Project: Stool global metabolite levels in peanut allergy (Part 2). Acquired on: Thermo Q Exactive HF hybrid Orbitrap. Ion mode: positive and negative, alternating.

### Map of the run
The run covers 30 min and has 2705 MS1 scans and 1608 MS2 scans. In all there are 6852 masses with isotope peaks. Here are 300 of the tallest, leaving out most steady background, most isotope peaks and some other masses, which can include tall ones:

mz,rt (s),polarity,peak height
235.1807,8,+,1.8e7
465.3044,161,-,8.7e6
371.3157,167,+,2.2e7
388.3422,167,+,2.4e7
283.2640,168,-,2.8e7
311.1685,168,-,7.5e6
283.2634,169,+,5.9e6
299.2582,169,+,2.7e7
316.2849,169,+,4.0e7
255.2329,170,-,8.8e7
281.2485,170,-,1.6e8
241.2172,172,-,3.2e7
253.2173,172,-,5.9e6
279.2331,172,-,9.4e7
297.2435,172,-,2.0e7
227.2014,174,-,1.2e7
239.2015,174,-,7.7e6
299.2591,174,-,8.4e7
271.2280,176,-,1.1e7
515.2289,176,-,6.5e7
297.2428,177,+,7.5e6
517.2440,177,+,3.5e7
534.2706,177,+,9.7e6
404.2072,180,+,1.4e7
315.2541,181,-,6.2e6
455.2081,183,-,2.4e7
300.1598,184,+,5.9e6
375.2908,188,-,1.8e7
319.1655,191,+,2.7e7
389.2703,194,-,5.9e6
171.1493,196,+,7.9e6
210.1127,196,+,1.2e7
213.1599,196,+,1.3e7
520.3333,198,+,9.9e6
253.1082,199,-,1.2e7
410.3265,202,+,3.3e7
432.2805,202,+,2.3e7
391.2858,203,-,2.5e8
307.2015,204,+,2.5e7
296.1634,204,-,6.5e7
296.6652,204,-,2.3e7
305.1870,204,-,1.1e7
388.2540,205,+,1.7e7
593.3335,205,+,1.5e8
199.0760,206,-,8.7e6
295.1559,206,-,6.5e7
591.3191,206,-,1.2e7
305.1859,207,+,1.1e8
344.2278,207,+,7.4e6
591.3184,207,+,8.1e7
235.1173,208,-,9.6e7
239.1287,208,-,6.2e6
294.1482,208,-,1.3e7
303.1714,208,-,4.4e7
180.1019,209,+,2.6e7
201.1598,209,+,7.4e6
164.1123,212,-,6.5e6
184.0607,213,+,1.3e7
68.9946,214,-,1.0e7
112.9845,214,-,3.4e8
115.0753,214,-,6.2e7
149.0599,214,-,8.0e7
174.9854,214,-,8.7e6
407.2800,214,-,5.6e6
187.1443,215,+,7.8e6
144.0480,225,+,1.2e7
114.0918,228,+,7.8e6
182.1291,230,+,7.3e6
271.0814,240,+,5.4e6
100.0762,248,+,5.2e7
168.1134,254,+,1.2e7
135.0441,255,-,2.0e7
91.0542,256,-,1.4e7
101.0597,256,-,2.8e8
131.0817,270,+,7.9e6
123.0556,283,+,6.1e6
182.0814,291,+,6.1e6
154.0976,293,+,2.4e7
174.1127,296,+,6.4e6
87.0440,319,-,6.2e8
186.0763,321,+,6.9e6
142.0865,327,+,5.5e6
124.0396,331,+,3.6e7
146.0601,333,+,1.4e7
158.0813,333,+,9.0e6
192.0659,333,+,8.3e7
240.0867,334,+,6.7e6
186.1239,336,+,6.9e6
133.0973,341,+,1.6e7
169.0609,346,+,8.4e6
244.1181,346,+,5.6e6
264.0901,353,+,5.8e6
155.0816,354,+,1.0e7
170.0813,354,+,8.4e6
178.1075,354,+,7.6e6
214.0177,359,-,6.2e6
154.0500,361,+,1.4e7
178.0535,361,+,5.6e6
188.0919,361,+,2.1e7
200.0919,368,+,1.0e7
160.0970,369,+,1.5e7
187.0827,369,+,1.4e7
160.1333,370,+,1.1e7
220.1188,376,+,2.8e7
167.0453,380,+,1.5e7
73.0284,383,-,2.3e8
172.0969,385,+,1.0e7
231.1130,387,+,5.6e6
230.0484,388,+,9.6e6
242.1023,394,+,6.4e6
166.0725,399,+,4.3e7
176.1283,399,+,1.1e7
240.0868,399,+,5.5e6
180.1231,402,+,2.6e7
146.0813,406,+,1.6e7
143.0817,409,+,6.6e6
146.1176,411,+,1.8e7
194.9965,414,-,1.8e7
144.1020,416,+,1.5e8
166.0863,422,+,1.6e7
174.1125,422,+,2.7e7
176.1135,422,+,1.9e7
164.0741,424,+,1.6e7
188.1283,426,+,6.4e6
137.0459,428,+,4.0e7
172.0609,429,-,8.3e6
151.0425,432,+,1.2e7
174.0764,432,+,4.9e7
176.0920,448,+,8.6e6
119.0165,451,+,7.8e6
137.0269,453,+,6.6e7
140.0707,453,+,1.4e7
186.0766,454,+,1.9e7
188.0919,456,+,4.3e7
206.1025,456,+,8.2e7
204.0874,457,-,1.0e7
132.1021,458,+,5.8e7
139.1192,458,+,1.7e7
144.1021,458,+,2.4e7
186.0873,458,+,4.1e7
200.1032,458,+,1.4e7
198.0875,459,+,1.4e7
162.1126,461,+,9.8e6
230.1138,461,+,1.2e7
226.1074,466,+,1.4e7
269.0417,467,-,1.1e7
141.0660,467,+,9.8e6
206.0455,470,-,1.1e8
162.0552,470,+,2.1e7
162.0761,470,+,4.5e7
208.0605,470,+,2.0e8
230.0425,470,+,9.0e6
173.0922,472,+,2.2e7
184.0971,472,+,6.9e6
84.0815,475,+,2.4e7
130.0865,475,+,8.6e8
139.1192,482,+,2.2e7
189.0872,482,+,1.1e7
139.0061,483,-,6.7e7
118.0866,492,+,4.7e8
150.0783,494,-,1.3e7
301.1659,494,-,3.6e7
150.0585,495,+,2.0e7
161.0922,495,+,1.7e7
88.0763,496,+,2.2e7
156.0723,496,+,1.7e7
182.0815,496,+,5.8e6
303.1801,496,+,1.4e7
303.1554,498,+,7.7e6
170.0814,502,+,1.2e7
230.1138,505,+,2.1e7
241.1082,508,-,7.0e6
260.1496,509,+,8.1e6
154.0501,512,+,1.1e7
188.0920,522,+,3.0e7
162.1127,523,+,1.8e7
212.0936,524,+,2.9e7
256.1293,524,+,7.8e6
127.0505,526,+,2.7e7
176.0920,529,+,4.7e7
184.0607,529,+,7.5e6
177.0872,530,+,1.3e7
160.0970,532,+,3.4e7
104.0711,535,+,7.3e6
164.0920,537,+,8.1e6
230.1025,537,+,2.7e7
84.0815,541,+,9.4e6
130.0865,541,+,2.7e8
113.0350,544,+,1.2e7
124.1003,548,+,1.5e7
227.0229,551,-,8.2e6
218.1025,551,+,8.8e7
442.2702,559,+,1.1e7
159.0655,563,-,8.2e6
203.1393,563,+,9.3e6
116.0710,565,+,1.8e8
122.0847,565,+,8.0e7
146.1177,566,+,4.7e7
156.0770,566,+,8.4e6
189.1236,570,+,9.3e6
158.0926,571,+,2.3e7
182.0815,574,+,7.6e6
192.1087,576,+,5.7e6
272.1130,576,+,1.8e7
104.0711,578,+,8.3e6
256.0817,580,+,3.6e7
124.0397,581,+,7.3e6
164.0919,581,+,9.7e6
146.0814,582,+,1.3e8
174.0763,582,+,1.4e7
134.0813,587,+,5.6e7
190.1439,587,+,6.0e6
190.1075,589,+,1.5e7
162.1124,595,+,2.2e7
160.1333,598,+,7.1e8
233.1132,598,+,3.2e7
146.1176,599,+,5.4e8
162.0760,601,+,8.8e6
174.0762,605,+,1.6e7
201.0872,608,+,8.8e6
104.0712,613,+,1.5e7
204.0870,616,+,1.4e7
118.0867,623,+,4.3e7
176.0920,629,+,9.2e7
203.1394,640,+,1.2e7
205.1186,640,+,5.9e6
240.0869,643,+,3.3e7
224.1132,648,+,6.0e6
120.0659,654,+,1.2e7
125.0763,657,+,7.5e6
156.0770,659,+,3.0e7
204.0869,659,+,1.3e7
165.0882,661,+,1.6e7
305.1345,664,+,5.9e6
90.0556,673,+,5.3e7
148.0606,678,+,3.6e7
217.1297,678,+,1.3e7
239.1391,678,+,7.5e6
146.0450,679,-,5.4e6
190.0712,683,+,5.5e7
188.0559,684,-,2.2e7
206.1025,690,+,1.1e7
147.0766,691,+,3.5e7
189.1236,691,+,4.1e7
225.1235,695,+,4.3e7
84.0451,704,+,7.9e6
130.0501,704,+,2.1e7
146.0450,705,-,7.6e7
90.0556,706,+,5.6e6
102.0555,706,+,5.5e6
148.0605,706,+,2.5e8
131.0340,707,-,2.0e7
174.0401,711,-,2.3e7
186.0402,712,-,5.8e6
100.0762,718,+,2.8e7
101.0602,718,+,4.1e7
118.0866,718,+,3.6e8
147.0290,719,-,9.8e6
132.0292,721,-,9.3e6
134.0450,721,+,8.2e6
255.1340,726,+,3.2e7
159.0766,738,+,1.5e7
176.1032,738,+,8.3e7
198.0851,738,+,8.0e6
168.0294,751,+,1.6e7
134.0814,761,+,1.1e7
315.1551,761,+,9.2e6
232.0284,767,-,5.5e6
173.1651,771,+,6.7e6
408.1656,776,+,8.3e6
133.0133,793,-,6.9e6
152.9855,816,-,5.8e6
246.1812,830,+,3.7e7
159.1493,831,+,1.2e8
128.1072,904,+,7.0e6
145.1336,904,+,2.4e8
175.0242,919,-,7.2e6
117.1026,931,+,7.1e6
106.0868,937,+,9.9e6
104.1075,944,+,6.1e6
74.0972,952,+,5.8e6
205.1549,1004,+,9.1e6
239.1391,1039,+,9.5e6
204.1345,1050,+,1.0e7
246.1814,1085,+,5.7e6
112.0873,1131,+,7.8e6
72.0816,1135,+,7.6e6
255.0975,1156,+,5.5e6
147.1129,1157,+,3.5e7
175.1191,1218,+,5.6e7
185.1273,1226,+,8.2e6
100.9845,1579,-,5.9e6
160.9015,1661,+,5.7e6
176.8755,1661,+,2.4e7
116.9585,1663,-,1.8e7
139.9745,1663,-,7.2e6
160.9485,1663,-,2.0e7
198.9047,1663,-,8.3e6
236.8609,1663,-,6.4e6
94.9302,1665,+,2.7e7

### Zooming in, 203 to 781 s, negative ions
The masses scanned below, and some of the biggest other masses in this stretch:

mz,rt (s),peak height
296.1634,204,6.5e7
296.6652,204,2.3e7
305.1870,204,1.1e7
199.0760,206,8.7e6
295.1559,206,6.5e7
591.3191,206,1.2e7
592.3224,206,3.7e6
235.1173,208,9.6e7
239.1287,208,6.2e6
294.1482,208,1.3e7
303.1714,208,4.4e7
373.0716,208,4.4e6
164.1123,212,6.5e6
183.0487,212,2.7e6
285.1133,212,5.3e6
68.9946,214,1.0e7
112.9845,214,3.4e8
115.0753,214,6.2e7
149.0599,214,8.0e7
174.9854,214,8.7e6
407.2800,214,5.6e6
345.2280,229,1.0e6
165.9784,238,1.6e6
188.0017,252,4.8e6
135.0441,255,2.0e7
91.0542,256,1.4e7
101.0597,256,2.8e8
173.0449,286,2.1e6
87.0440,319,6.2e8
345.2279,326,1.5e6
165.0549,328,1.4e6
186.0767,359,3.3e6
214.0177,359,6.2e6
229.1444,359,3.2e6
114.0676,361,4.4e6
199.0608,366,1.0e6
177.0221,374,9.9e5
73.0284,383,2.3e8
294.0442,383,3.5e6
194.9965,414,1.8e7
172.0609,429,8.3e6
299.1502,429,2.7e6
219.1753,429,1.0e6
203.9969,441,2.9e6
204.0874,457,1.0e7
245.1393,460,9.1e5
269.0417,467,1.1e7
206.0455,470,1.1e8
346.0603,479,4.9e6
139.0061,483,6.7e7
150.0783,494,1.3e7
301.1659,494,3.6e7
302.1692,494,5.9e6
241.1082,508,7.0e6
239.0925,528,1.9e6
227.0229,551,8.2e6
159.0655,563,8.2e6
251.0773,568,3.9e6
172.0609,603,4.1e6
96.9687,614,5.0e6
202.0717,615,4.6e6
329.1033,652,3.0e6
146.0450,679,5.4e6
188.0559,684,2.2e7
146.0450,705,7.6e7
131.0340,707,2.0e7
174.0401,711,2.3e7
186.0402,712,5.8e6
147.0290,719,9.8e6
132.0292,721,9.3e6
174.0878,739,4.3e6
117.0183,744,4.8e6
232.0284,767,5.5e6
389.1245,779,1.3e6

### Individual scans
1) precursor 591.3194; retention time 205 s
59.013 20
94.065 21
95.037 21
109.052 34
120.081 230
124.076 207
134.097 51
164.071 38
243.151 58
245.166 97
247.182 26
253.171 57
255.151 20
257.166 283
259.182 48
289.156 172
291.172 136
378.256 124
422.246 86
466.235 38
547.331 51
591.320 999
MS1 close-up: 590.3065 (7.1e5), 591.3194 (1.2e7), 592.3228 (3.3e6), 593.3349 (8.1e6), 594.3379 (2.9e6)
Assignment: Assigned ions: 378.256 C24H32N3O-, 291.172 C16H23N2O3-, 289.156 C16H21N2O3-, 257.166 C16H21N2O-. Likely formula C33H44N4O6 ([M-H]-, ion C33H43N4O6-).
Possible structures for C33H44N4O6 [M-H]- (probability): 43% Urobilinogen, CCC1=C(C)C(Cc2[nH]c(Cc3[nH]c(CC4NC(=O)C(C)=C4CC)c(C)c3CCC(=O)O)c(CCC(=O)O)c2C)NC1=O | 6% CCC1=C(C)C(Cc2[nH]c(Cc3[nH]c(CC4NC(=O)C(CC)=C4C)c(C)c3CCC(=O)O)c(CCC(=O)O)c2C)NC1=O | 51% not listed

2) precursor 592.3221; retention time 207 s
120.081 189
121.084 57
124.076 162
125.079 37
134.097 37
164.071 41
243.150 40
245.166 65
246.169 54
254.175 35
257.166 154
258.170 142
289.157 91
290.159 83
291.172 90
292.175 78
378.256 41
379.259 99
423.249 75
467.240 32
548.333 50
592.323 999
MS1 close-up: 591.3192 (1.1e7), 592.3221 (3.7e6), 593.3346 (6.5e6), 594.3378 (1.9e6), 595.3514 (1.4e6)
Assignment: Mass differences fit CO2 to 548.333. Likely formula C33H44N4O6 ([M-H]-, ion C33H43N4O6-). Class: Tetrapyrroles and derivatives. What was isolated is the M+1 isotope of that ion.

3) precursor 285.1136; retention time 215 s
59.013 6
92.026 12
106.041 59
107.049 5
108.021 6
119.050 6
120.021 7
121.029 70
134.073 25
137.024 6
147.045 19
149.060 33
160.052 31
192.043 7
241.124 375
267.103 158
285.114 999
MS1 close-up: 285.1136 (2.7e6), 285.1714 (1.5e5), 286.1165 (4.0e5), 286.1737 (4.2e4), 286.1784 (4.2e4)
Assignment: Mass differences fit H2O to 267.103, CO2 to 241.124. Best ion formula, uncertain: C17H17O4-. This spectrum alone may not be enough to confirm it.

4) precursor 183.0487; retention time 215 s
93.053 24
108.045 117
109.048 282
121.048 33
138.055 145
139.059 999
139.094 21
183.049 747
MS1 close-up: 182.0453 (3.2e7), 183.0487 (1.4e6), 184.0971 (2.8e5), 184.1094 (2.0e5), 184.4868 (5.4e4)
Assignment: Mass differences fit CO2 to 139.059, C2H2O3 to 109.048. Formula candidates: C9H11O2S- 0.26.

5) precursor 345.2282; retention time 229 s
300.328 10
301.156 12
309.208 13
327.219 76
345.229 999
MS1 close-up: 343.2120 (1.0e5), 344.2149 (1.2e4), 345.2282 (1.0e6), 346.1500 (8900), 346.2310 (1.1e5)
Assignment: Mass differences fit H2O to 327.219, 2 H2O to 309.208. Assigned ions: 327.219 C18H31O5-, 309.208 C18H29O4-. Likely formula C18H34O6 ([M-H]-, ion C18H33O6-). Class: Fatty Acyls.
Possible structures for C18H34O6 [M-H]- (probability): 42% Phloionic acid, O=C(O)CCCCCCCC(O)C(O)CCCCCCCC(=O)O | 7% CCCCCC(O)C(O)C1OC1C(O)CCCCCCCC(=O)O | 51% not listed

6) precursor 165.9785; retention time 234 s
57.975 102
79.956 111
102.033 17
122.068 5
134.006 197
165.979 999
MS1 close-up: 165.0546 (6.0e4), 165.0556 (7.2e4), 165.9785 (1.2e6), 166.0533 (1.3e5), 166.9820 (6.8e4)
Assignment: The ion is C7H4NS2-. This scan alone may not settle the call.

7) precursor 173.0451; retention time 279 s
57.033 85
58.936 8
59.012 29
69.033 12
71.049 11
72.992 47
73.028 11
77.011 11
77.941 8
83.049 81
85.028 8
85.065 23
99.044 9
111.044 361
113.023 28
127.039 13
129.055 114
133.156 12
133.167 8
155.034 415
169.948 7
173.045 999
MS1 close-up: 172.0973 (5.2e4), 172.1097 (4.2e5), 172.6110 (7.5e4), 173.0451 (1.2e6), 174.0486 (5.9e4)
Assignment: Mass differences fit H2O to 155.034, CO2 to 129.055. Best ion formula, uncertain: C7H9O5-. This spectrum alone may not be enough to confirm it.

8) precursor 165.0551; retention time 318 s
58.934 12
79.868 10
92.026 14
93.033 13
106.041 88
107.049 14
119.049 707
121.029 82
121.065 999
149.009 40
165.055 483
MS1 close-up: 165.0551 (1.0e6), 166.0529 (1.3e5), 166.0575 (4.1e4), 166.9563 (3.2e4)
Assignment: Mass differences fit CO2 to 121.065, CH2O2 to 119.049. The ion is C9H9O3-. This scan alone may not settle the call.

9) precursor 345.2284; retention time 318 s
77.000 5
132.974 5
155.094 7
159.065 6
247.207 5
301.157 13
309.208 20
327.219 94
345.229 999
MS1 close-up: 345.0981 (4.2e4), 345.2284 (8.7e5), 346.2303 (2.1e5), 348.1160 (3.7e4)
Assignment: Assigned ions: 327.219 C18H31O5-, 309.208 C18H29O4-, 247.207 C17H27O-. Likely formula C18H34O6 ([M-H]-, ion C18H33O6-). Class: Fatty Acyls.
Possible structures for C18H34O6 [M-H]- (probability): 23% Phloionic acid, O=C(O)CCCCCCCC(O)C(O)CCCCCCCC(=O)O | 5% O=C(O)CCCCCCCCC(O)C(O)CCCCCCC(=O)O (in silico) | 4% 13-(2,3-dihydroxycyclopentyl)-6,7-dihydroxytridecanoic acid, O=C(O)CCCCC(O)C(O)CCCCCCC1CCC(O)C1O | 3% O=C(O)CCCCCCCCCC(O)C(O)CCCCCC(=O)O (in silico) | 65% not listed

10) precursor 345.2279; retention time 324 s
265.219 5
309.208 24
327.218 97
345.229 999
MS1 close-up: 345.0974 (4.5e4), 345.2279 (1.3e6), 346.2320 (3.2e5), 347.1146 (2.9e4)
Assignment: Peaks explained: 327.218 C18H31O5-, 309.208 C18H29O4-, 265.219 C17H29O2-. Likely formula C18H34O6 ([M-H]-, ion C18H33O6-). Class: Fatty Acyls.
Possible structures for C18H34O6 [M-H]- (probability): 23% Phloionic acid, O=C(O)CCCCCCCC(O)C(O)CCCCCCCC(=O)O | 5% O=C(O)CCCCCCCCC(O)C(O)CCCCCCC(=O)O (in silico) | 4% 13-(2,3-dihydroxycyclopentyl)-6,7-dihydroxytridecanoic acid, O=C(O)CCCCC(O)C(O)CCCCCCC1CCC(O)C1O | 3% O=C(O)CCCCCCCCCC(O)C(O)CCCCCC(=O)O (in silico) | 65% not listed

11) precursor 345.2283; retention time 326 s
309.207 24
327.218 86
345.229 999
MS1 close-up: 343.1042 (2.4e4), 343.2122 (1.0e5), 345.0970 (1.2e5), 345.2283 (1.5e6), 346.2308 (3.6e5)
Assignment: Assigned product ions: 327.218 C18H31O5-, 309.207 C18H29O4-. Likely formula C18H34O6 ([M-H]-, ion C18H33O6-).
Possible structures for C18H34O6 [M-H]- (probability): 23% Phloionic acid, O=C(O)CCCCCCCC(O)C(O)CCCCCCCC(=O)O | 5% O=C(O)CCCCCCCCC(O)C(O)CCCCCCC(=O)O (in silico) | 4% 13-(2,3-dihydroxycyclopentyl)-6,7-dihydroxytridecanoic acid, O=C(O)CCCCC(O)C(O)CCCCCCC1CCC(O)C1O | 3% O=C(O)CCCCCCCCCC(O)C(O)CCCCCC(=O)O (in silico) | 65% not listed

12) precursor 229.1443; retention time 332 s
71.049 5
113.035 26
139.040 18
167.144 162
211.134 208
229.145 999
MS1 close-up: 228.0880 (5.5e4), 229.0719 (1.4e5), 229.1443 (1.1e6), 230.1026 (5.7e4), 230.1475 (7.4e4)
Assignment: Fragment formulas: 211.134 C12H19O3-, 167.144 C11H19O-. Likely formula C12H22O4 ([M-H]-, ion C12H21O4-). Class: Fatty Acyls.

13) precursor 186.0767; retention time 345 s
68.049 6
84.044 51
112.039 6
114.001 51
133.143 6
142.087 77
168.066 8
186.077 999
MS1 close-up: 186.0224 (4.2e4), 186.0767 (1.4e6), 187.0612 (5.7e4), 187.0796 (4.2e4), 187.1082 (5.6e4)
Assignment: Mass differences fit H2O to 168.066, CO2 to 142.087.

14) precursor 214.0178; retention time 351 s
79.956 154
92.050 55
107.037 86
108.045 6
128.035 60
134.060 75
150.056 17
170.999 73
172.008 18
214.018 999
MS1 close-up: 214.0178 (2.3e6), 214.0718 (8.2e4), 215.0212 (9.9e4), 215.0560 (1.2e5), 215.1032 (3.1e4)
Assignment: Mass differences fit C2H2O to 172.008, SO3 to 134.060. The ion is C8H8NO4S-.

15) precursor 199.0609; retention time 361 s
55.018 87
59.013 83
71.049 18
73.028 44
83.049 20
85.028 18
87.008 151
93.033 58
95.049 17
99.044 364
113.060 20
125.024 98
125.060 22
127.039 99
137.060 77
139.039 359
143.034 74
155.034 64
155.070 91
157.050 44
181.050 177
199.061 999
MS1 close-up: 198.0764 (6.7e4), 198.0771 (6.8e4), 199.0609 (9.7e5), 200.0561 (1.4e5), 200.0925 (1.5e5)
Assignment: Mass differences fit H2O to 181.050, C2H2O to 157.050, CO2 to 155.070, C2H4O2 to 139.039.

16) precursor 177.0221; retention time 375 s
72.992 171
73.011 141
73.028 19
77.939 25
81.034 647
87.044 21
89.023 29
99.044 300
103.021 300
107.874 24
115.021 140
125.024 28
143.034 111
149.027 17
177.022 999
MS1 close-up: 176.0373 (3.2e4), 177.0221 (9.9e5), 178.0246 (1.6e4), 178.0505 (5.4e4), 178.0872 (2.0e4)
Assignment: Mass differences fit H2S to 143.034, C2H2O3 to 103.021.

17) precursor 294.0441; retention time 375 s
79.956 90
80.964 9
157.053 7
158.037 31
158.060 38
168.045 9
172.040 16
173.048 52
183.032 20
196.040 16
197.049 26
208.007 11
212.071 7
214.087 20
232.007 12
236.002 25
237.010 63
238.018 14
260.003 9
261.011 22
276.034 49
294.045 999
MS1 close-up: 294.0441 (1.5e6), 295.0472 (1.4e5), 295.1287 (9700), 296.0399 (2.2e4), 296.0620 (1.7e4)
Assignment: Mass differences fit H2O to 276.034, SO3 to 214.087. Peaks explained: 276.034 C13H10NO4S-, 236.002 C10H6NO4S-. Likely formula C13H13NO5S ([M-H]-, ion C13H12NO5S-). Class: Naphthalenes.

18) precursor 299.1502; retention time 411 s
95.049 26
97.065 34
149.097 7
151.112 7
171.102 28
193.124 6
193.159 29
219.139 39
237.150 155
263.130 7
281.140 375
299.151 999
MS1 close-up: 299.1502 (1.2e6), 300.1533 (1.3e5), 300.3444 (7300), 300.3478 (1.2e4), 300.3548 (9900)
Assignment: Fragments: 281.140 C15H21O5-, 237.150 C14H21O3-, 219.139 C14H19O2-. Likely formula C15H24O6 ([M-H]-, ion C15H23O6-).
Possible structures for C15H24O6 [M-H]- (probability): 7% 3-[3,5-bis(2-carboxyethyl)cyclohexyl]propanoic acid, O=C(O)CCC1CC(CCC(=O)O)CC(CCC(=O)O)C1 | 4% CC(O)C1CC(=O)C(CCCCCCC(=O)O)C1C(=O)O | 89% not listed

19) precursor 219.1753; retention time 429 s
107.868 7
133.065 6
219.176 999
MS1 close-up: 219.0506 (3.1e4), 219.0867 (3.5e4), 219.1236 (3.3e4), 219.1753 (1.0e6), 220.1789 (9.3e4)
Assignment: The ion is C15H23O-. This scan alone may not settle the call.

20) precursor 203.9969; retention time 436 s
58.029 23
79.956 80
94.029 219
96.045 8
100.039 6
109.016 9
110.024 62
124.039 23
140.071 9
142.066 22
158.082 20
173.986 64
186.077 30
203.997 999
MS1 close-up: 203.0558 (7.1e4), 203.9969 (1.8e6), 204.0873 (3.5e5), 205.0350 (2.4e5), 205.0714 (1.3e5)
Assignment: Mass differences fit CH2O to 173.986, SO3 to 124.039.

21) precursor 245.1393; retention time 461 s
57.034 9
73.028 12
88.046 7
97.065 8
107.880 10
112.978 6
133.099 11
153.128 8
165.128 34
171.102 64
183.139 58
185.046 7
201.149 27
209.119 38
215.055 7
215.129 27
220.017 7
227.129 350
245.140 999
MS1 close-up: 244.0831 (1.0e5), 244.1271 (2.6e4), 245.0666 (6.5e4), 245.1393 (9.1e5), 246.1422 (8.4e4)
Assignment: Fragments: 227.129 C12H19O4-, 215.129 C11H19O4-, 209.119 C12H17O3-, 183.139 C11H19O2-, 171.102 C9H15O3-, 165.128 C11H17O-. The ion is C12H21O5-.

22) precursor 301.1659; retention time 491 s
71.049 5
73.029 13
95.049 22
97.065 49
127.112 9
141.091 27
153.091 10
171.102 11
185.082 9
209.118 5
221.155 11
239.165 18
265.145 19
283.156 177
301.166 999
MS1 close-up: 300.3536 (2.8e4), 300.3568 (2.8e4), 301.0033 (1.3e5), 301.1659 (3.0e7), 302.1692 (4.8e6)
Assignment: Likely formula C15H26O6 ([M-H]-, ion C15H25O6-).

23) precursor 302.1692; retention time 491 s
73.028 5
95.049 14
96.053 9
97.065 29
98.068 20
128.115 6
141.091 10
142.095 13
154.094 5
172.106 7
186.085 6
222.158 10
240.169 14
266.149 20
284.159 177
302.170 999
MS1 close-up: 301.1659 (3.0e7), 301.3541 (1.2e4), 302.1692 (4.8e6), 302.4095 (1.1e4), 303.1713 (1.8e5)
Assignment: Mass differences fit H2O to 284.159, 2 H2O to 266.149. The ion is C15H25O6-. What was isolated is the M+1 isotope of that ion.

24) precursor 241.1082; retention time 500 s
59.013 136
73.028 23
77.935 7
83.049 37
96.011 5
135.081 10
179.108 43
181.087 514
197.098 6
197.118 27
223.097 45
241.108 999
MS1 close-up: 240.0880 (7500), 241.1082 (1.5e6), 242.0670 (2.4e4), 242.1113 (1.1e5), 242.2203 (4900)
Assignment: Fragment formulas: 223.097 C12H15O4-, 197.118 C11H17O3-, 181.087 C10H13O3-, 179.108 C11H15O2-. The ion is C12H17O5-.

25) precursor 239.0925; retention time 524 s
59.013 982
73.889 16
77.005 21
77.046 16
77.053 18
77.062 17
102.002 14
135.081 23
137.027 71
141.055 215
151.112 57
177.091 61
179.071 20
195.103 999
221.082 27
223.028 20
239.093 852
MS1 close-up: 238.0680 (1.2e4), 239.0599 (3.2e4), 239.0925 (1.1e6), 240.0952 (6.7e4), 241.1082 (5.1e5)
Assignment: Mass differences fit CO2 to 195.103. Best ion formula, uncertain: C12H15O5-. This spectrum alone may not be enough to confirm it.

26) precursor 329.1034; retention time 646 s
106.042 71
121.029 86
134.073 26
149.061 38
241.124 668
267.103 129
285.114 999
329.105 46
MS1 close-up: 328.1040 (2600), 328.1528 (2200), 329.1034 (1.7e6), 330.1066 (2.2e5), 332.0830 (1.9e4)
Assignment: Assigned product ions: 285.114 C17H17O4-, 267.103 C17H15O3-, 241.124 C16H17O2-. Likely formula C18H18O6 ([M-H]-, ion C18H17O6-).
Possible structures for C18H18O6 [M-H]- (probability): 11% O=C(O)c1c(O)cccc1CCCCc1cccc(O)c1C(=O)O (in silico) | 7% O=C(O)c1ccc(O)cc1CCCCc1cc(O)ccc1C(=O)O | 3% O=C(O)C(Cc1cccc(O)c1)C(Cc1cccc(O)c1)C(=O)O (in silico) | 79% not listed

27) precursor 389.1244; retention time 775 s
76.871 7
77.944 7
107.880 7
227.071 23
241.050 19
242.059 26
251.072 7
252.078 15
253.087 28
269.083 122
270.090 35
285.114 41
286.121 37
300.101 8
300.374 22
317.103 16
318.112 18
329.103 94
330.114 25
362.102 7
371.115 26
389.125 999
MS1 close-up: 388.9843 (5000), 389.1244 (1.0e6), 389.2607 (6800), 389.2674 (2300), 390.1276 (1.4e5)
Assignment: Assigned product ions: 329.103 C18H17O6-, 269.083 C16H13O4-. The ion is C20H21O8-.

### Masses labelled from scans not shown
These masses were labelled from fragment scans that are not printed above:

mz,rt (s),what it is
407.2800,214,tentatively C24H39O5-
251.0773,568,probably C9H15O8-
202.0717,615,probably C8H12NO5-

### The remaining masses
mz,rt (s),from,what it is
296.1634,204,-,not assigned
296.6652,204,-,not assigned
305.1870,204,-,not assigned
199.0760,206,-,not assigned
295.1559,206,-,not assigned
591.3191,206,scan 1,probably C33H44N4O6 [M-H]-
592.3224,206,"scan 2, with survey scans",probably an isotope peak of 591.3191
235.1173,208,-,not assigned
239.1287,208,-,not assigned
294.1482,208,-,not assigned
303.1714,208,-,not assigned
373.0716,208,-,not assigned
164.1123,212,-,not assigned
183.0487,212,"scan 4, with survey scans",probably an isotope peak of 182.0453
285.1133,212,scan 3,tentatively C17H17O4-
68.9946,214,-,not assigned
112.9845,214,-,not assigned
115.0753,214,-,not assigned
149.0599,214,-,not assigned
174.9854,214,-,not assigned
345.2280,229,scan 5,probably C18H34O6 [M-H]-
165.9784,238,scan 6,probably C7H4NS2-
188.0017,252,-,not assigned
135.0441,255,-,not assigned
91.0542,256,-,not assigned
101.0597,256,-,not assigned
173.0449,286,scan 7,tentatively C7H9O5-
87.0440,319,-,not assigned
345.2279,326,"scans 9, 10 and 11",probably C18H34O6 [M-H]-
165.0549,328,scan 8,probably C9H9O3-
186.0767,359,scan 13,not assigned
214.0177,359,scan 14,probably C8H8NO4S-
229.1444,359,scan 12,probably C12H22O4 [M-H]-
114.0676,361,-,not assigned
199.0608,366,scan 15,not assigned
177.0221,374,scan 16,not assigned
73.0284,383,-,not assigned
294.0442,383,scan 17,probably C13H13NO5S [M-H]-
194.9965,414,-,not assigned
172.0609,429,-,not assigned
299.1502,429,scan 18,probably C15H24O6 [M-H]-
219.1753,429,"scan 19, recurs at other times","probably C15H23O- (perhaps background, or a peak's tail)"
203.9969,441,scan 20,not assigned
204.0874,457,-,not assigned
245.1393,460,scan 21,C12H21O5-
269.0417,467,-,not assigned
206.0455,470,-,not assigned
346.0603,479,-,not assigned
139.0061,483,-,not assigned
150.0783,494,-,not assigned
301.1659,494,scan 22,probably C15H26O6 [M-H]-
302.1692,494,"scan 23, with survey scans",probably an isotope peak of 301.1659
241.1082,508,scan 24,C12H17O5-
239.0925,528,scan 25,tentatively C12H15O5-
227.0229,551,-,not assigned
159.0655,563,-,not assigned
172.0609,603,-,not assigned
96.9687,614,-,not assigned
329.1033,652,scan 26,probably C18H18O6 [M-H]-
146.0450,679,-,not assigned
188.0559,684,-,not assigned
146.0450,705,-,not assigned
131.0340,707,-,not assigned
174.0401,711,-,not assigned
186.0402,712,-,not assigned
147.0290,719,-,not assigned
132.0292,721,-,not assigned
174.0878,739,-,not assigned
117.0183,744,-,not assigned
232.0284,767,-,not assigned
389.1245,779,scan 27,C20H21O8-